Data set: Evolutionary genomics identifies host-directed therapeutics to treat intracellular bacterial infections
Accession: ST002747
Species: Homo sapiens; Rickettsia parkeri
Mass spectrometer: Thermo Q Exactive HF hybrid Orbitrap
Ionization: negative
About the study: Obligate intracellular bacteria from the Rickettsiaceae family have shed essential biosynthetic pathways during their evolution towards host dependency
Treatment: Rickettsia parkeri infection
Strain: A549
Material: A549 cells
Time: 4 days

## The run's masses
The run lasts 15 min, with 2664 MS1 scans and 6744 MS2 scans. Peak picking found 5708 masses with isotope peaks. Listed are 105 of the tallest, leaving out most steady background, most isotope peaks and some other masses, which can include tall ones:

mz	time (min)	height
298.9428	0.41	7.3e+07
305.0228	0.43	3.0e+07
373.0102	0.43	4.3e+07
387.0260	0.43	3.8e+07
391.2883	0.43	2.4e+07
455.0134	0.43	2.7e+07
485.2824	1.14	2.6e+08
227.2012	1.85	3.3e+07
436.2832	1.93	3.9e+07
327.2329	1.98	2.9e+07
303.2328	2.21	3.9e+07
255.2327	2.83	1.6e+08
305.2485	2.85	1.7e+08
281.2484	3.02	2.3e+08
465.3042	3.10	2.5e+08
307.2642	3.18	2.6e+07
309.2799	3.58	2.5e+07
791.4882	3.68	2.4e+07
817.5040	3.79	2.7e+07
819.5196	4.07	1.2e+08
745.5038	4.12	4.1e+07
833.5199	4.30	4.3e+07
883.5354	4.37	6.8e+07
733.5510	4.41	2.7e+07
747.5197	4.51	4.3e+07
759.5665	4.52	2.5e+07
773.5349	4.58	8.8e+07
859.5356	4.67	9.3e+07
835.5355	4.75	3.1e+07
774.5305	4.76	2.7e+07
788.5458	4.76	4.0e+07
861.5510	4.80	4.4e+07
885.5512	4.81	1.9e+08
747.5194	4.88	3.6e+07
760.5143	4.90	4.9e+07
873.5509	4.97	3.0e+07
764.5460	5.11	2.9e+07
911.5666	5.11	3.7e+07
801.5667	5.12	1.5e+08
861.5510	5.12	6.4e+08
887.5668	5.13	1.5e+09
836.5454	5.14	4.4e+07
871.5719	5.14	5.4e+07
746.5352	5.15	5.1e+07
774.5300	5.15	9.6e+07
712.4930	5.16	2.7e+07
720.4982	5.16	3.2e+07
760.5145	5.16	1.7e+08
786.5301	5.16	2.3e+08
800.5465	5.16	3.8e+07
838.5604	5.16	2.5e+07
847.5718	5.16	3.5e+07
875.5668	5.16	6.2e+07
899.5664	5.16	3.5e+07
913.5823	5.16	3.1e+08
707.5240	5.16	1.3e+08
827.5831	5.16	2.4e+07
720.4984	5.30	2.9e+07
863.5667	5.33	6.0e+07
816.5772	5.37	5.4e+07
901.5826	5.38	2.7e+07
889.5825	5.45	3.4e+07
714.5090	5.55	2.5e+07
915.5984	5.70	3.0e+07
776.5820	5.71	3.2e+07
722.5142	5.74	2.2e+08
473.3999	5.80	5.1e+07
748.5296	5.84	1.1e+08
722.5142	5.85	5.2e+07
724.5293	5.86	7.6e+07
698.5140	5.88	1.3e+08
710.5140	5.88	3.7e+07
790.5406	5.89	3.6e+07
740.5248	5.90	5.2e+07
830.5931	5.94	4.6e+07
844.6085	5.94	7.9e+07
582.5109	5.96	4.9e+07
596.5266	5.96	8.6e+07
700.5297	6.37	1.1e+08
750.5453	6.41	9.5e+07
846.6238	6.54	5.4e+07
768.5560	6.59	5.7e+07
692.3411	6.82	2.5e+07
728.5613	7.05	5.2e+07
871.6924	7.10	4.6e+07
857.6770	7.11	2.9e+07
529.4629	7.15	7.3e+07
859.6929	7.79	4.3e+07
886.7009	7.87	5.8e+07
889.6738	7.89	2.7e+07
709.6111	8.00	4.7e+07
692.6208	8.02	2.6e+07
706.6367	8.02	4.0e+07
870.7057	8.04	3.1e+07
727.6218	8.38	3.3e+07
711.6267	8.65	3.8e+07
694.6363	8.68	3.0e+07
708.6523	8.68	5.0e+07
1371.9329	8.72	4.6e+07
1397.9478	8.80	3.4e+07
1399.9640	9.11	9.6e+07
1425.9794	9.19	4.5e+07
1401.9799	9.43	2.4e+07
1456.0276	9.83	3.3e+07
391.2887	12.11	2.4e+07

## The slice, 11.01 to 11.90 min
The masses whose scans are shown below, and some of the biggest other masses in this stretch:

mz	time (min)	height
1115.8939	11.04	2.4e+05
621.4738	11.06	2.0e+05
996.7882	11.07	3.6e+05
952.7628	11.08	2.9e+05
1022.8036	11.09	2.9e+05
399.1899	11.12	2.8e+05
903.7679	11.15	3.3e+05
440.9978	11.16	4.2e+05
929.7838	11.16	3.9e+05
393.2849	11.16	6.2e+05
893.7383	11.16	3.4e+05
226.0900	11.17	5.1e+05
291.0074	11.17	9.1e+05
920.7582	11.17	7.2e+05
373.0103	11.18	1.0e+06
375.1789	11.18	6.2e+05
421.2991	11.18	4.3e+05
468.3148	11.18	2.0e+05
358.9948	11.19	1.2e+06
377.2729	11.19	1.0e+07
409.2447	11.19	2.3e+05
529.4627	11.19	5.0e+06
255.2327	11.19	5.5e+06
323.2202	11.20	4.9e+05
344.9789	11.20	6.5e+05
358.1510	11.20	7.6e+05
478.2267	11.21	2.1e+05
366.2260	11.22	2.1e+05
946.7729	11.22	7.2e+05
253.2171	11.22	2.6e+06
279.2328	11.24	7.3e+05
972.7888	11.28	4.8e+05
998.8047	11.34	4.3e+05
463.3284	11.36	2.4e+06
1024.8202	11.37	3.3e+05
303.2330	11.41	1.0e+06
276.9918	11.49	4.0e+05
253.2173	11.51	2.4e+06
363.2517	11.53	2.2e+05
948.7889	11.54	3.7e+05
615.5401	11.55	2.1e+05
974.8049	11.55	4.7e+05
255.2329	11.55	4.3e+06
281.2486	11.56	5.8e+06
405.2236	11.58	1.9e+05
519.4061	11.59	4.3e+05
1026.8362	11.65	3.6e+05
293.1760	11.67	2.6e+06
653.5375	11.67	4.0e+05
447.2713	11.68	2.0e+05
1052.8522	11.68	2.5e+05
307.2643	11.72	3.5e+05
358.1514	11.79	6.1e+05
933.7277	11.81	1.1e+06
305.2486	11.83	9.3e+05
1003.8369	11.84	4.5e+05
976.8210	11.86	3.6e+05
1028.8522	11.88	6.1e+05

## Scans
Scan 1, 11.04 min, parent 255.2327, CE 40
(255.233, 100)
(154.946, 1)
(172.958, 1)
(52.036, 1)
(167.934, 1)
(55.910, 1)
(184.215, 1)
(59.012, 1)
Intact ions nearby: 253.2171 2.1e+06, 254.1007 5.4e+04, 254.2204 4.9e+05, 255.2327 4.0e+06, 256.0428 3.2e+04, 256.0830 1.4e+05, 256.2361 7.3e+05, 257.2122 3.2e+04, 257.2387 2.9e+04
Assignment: Ion formula probably C16H31O2-. A better scan would help confirm this.

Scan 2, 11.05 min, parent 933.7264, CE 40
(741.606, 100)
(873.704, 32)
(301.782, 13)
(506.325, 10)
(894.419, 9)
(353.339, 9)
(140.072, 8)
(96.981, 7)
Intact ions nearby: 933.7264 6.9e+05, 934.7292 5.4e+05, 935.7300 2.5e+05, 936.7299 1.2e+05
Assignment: Precursor loses C2H4O2 to 873.704.

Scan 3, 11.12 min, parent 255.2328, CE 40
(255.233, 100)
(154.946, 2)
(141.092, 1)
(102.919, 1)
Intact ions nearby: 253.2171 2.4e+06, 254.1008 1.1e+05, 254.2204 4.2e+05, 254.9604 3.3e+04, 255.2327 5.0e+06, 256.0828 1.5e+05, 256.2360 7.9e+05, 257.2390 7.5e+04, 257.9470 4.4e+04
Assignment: Ion formula probably C16H31O2-. A better scan would help confirm this.

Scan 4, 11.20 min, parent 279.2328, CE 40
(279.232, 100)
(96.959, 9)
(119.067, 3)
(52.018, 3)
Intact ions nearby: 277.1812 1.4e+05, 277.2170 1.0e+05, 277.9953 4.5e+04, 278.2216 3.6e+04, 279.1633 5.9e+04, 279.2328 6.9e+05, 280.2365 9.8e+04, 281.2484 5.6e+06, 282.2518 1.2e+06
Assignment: Ion formula probably C18H31O2-. A better scan would help confirm this.

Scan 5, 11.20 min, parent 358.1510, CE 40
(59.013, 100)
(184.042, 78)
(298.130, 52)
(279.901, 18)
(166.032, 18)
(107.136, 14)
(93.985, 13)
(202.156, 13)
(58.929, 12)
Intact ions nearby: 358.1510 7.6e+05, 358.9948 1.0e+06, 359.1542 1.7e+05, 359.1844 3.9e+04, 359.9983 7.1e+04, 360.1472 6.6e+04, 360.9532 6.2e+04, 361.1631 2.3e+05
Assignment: Likely metal adduct ion.

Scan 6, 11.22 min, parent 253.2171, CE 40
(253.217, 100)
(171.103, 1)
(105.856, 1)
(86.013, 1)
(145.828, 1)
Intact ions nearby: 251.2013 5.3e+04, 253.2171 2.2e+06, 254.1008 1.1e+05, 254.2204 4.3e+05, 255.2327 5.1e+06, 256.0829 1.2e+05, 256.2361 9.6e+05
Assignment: Ion formula probably C16H29O2-. A better scan would help confirm this.

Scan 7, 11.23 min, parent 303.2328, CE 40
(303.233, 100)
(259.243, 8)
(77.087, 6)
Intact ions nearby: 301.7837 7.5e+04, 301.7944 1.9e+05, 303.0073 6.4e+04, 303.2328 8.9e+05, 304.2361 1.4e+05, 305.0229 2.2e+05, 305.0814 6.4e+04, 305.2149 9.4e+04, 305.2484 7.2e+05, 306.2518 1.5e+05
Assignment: C20H31O2-; most likely C20H32O2 as [M-H]-. No structure assigned. A better scan would help confirm this.
Peak assignments: m/z 303.233 C20H31O2- (precursor) | m/z 259.243 C19H31-

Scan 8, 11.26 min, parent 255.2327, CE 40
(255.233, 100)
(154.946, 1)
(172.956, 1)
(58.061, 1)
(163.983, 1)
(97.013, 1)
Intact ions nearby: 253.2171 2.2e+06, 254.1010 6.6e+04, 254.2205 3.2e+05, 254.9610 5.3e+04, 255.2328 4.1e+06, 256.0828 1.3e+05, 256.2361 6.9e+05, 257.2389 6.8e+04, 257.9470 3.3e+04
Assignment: Ion formula probably C16H31O2-. A better scan would help confirm this.

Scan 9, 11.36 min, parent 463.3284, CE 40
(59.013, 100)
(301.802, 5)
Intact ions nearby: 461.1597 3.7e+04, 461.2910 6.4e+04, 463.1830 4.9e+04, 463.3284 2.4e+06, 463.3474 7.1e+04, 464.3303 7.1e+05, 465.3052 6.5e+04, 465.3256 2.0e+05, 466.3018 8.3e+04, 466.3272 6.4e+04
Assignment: Ion formula probably C24H47O8-.

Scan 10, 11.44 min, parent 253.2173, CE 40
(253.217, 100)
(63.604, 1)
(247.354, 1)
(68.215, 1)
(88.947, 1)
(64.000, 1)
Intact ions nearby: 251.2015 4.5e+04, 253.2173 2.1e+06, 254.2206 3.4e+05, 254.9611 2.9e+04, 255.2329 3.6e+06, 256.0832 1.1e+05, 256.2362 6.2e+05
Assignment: Ion formula C16H29O2-; adduct and structure open. A better scan would help confirm this.

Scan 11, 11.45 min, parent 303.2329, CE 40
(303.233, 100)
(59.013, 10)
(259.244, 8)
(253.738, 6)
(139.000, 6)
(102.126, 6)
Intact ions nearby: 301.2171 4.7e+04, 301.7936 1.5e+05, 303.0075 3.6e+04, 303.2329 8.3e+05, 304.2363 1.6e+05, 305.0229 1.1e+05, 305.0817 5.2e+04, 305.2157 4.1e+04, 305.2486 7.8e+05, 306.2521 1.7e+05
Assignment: Ion formula probably C20H31O2-.

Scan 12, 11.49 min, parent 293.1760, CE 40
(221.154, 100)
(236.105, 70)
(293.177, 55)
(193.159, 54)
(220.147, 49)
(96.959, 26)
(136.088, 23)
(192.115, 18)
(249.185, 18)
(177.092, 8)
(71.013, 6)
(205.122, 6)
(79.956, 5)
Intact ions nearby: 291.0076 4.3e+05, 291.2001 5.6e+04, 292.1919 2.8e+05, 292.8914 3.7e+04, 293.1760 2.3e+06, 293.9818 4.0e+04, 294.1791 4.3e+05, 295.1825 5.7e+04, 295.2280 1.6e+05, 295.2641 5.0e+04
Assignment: Precursor ion composition C17H25O4-; no structure assigned.
Peak assignments: m/z 293.177 C17H25O4- (precursor) | m/z 249.185 C16H25O2- | m/z 236.105 C13H16O4-• | m/z 221.154 C14H21O2- | m/z 220.147 C14H20O2-• | m/z 193.159 C13H21O- | m/z 192.115 C12H16O2-• | m/z 177.092 C11H13O2-

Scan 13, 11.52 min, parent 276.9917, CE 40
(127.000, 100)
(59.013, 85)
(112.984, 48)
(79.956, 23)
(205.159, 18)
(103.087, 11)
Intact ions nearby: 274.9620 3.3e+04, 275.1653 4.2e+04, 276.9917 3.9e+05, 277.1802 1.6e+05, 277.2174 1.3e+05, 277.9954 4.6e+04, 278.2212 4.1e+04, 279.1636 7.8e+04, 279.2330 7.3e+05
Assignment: Probably not a sample metabolite as such: magnesium adduct ion, MgC15H6O2Cl-.

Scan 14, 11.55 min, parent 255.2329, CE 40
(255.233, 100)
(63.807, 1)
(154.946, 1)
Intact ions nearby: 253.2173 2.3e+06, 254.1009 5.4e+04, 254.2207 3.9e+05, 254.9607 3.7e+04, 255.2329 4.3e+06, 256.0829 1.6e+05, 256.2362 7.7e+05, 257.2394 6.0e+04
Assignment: Ion formula probably C16H31O2-. A better scan would help confirm this.

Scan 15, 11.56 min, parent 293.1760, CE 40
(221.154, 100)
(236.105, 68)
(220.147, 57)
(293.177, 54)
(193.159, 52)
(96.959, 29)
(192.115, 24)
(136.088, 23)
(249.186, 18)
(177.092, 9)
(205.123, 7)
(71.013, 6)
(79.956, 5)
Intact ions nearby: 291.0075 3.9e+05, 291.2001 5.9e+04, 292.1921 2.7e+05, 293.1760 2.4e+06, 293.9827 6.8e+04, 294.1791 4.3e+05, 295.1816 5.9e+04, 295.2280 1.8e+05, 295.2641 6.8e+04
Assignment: Precursor ion composition C17H25O4-; no structure assigned.
Peak assignments: m/z 293.177 C17H25O4- (precursor) | m/z 249.186 C16H25O2- | m/z 236.105 C13H16O4-• | m/z 221.154 C14H21O2- | m/z 220.147 C14H20O2-• | m/z 205.123 C13H17O2- | m/z 193.159 C13H21O- | m/z 192.115 C12H16O2-• | m/z 177.092 C11H13O2- | m/z 136.088 C9H12O-•

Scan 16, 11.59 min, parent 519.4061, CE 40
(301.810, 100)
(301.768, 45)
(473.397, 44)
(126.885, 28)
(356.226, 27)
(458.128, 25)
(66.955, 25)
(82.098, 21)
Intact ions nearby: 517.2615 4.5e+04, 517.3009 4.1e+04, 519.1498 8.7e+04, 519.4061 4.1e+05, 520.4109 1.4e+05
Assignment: Ion formula probably C32H55O5-. Some main peaks are unassigned, so the spectrum may be mixed.

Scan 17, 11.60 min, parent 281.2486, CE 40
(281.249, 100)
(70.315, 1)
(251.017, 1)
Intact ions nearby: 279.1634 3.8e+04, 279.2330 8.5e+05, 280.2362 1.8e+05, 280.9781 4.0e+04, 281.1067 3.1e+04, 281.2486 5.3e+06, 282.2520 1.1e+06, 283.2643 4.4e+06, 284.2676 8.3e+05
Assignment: Ion formula probably C18H33O2-. A better scan would help confirm this.

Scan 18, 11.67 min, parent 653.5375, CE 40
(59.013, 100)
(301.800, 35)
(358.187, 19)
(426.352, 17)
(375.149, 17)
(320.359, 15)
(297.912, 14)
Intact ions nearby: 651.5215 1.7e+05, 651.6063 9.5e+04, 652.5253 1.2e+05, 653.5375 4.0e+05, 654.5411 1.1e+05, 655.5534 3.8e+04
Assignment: Ion formula probably C39H73O7-. A better scan would help confirm this. Some main peaks are unassigned, so the spectrum may be mixed.

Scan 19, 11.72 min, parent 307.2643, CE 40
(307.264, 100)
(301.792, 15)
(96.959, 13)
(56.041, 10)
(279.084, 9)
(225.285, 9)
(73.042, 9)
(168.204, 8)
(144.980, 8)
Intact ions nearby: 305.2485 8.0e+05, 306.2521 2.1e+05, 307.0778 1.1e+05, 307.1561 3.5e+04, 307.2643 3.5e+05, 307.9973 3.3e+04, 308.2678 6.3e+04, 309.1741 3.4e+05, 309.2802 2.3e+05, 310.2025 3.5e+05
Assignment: Ion formula probably C20H35O2-. A better scan would help confirm this.

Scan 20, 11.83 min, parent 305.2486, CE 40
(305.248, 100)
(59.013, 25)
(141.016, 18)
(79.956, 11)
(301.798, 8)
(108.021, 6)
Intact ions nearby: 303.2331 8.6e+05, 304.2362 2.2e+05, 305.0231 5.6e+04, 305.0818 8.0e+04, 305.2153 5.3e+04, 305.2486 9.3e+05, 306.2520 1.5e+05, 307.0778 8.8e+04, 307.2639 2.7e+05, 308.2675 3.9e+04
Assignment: Ion formula probably C20H33O2-. A better scan would help confirm this.

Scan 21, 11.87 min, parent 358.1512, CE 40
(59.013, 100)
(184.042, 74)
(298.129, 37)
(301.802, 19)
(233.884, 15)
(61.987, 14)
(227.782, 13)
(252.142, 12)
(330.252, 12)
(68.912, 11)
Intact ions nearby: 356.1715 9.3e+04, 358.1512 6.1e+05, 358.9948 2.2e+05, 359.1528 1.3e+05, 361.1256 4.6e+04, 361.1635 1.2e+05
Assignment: Ion formula probably C16H24NO8-.

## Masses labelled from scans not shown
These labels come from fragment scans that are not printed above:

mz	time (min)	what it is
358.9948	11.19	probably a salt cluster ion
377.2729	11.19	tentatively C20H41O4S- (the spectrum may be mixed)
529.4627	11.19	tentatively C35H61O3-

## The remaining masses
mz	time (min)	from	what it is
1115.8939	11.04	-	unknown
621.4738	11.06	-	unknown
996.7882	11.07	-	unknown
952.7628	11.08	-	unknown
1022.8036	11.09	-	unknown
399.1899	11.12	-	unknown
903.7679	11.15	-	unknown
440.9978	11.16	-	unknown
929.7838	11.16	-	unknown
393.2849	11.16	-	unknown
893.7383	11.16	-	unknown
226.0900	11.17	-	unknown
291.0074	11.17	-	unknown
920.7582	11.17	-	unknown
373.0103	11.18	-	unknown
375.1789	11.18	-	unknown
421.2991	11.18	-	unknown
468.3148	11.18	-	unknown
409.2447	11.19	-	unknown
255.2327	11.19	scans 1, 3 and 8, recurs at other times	tentatively C16H31O2- (perhaps background, or a peak's tail)
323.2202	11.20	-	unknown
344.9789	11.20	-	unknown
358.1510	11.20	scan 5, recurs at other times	probably a metal adduct ion (perhaps background, or a peak's tail)
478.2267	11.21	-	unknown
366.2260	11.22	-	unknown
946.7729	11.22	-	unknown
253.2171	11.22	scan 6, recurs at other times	tentatively C16H29O2- (perhaps background, or a peak's tail)
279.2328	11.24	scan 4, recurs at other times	tentatively C18H31O2- (perhaps background, or a peak's tail)
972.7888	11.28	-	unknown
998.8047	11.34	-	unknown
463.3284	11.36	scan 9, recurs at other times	tentatively C24H47O8- (perhaps background, or a peak's tail)
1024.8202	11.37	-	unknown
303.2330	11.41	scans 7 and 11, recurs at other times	probably C20H32O2 [M-H]- (perhaps background, or a peak's tail)
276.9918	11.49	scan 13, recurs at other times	probably a magnesium adduct ion (perhaps background, or a peak's tail)
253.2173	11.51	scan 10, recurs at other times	probably C16H29O2- (perhaps background, or a peak's tail)
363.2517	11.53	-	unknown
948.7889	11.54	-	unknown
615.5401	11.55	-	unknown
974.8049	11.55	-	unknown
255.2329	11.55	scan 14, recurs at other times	tentatively C16H31O2- (perhaps background, or a peak's tail)
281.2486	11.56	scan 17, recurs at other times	tentatively C18H33O2- (perhaps background, or a peak's tail)
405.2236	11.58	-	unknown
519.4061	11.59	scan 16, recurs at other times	tentatively C32H55O5- (the spectrum may be mixed) (perhaps background, or a peak's tail)
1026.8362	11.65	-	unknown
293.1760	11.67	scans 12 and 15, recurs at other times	C17H25O4- (perhaps background, or a peak's tail)
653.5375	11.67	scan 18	tentatively C39H73O7- (the spectrum may be mixed)
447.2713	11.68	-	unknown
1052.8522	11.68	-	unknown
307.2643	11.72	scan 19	tentatively C20H35O2-
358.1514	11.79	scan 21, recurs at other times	tentatively C16H24NO8- (perhaps background, or a peak's tail)
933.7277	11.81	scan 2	unknown
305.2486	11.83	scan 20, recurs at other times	tentatively C20H33O2- (perhaps background, or a peak's tail)
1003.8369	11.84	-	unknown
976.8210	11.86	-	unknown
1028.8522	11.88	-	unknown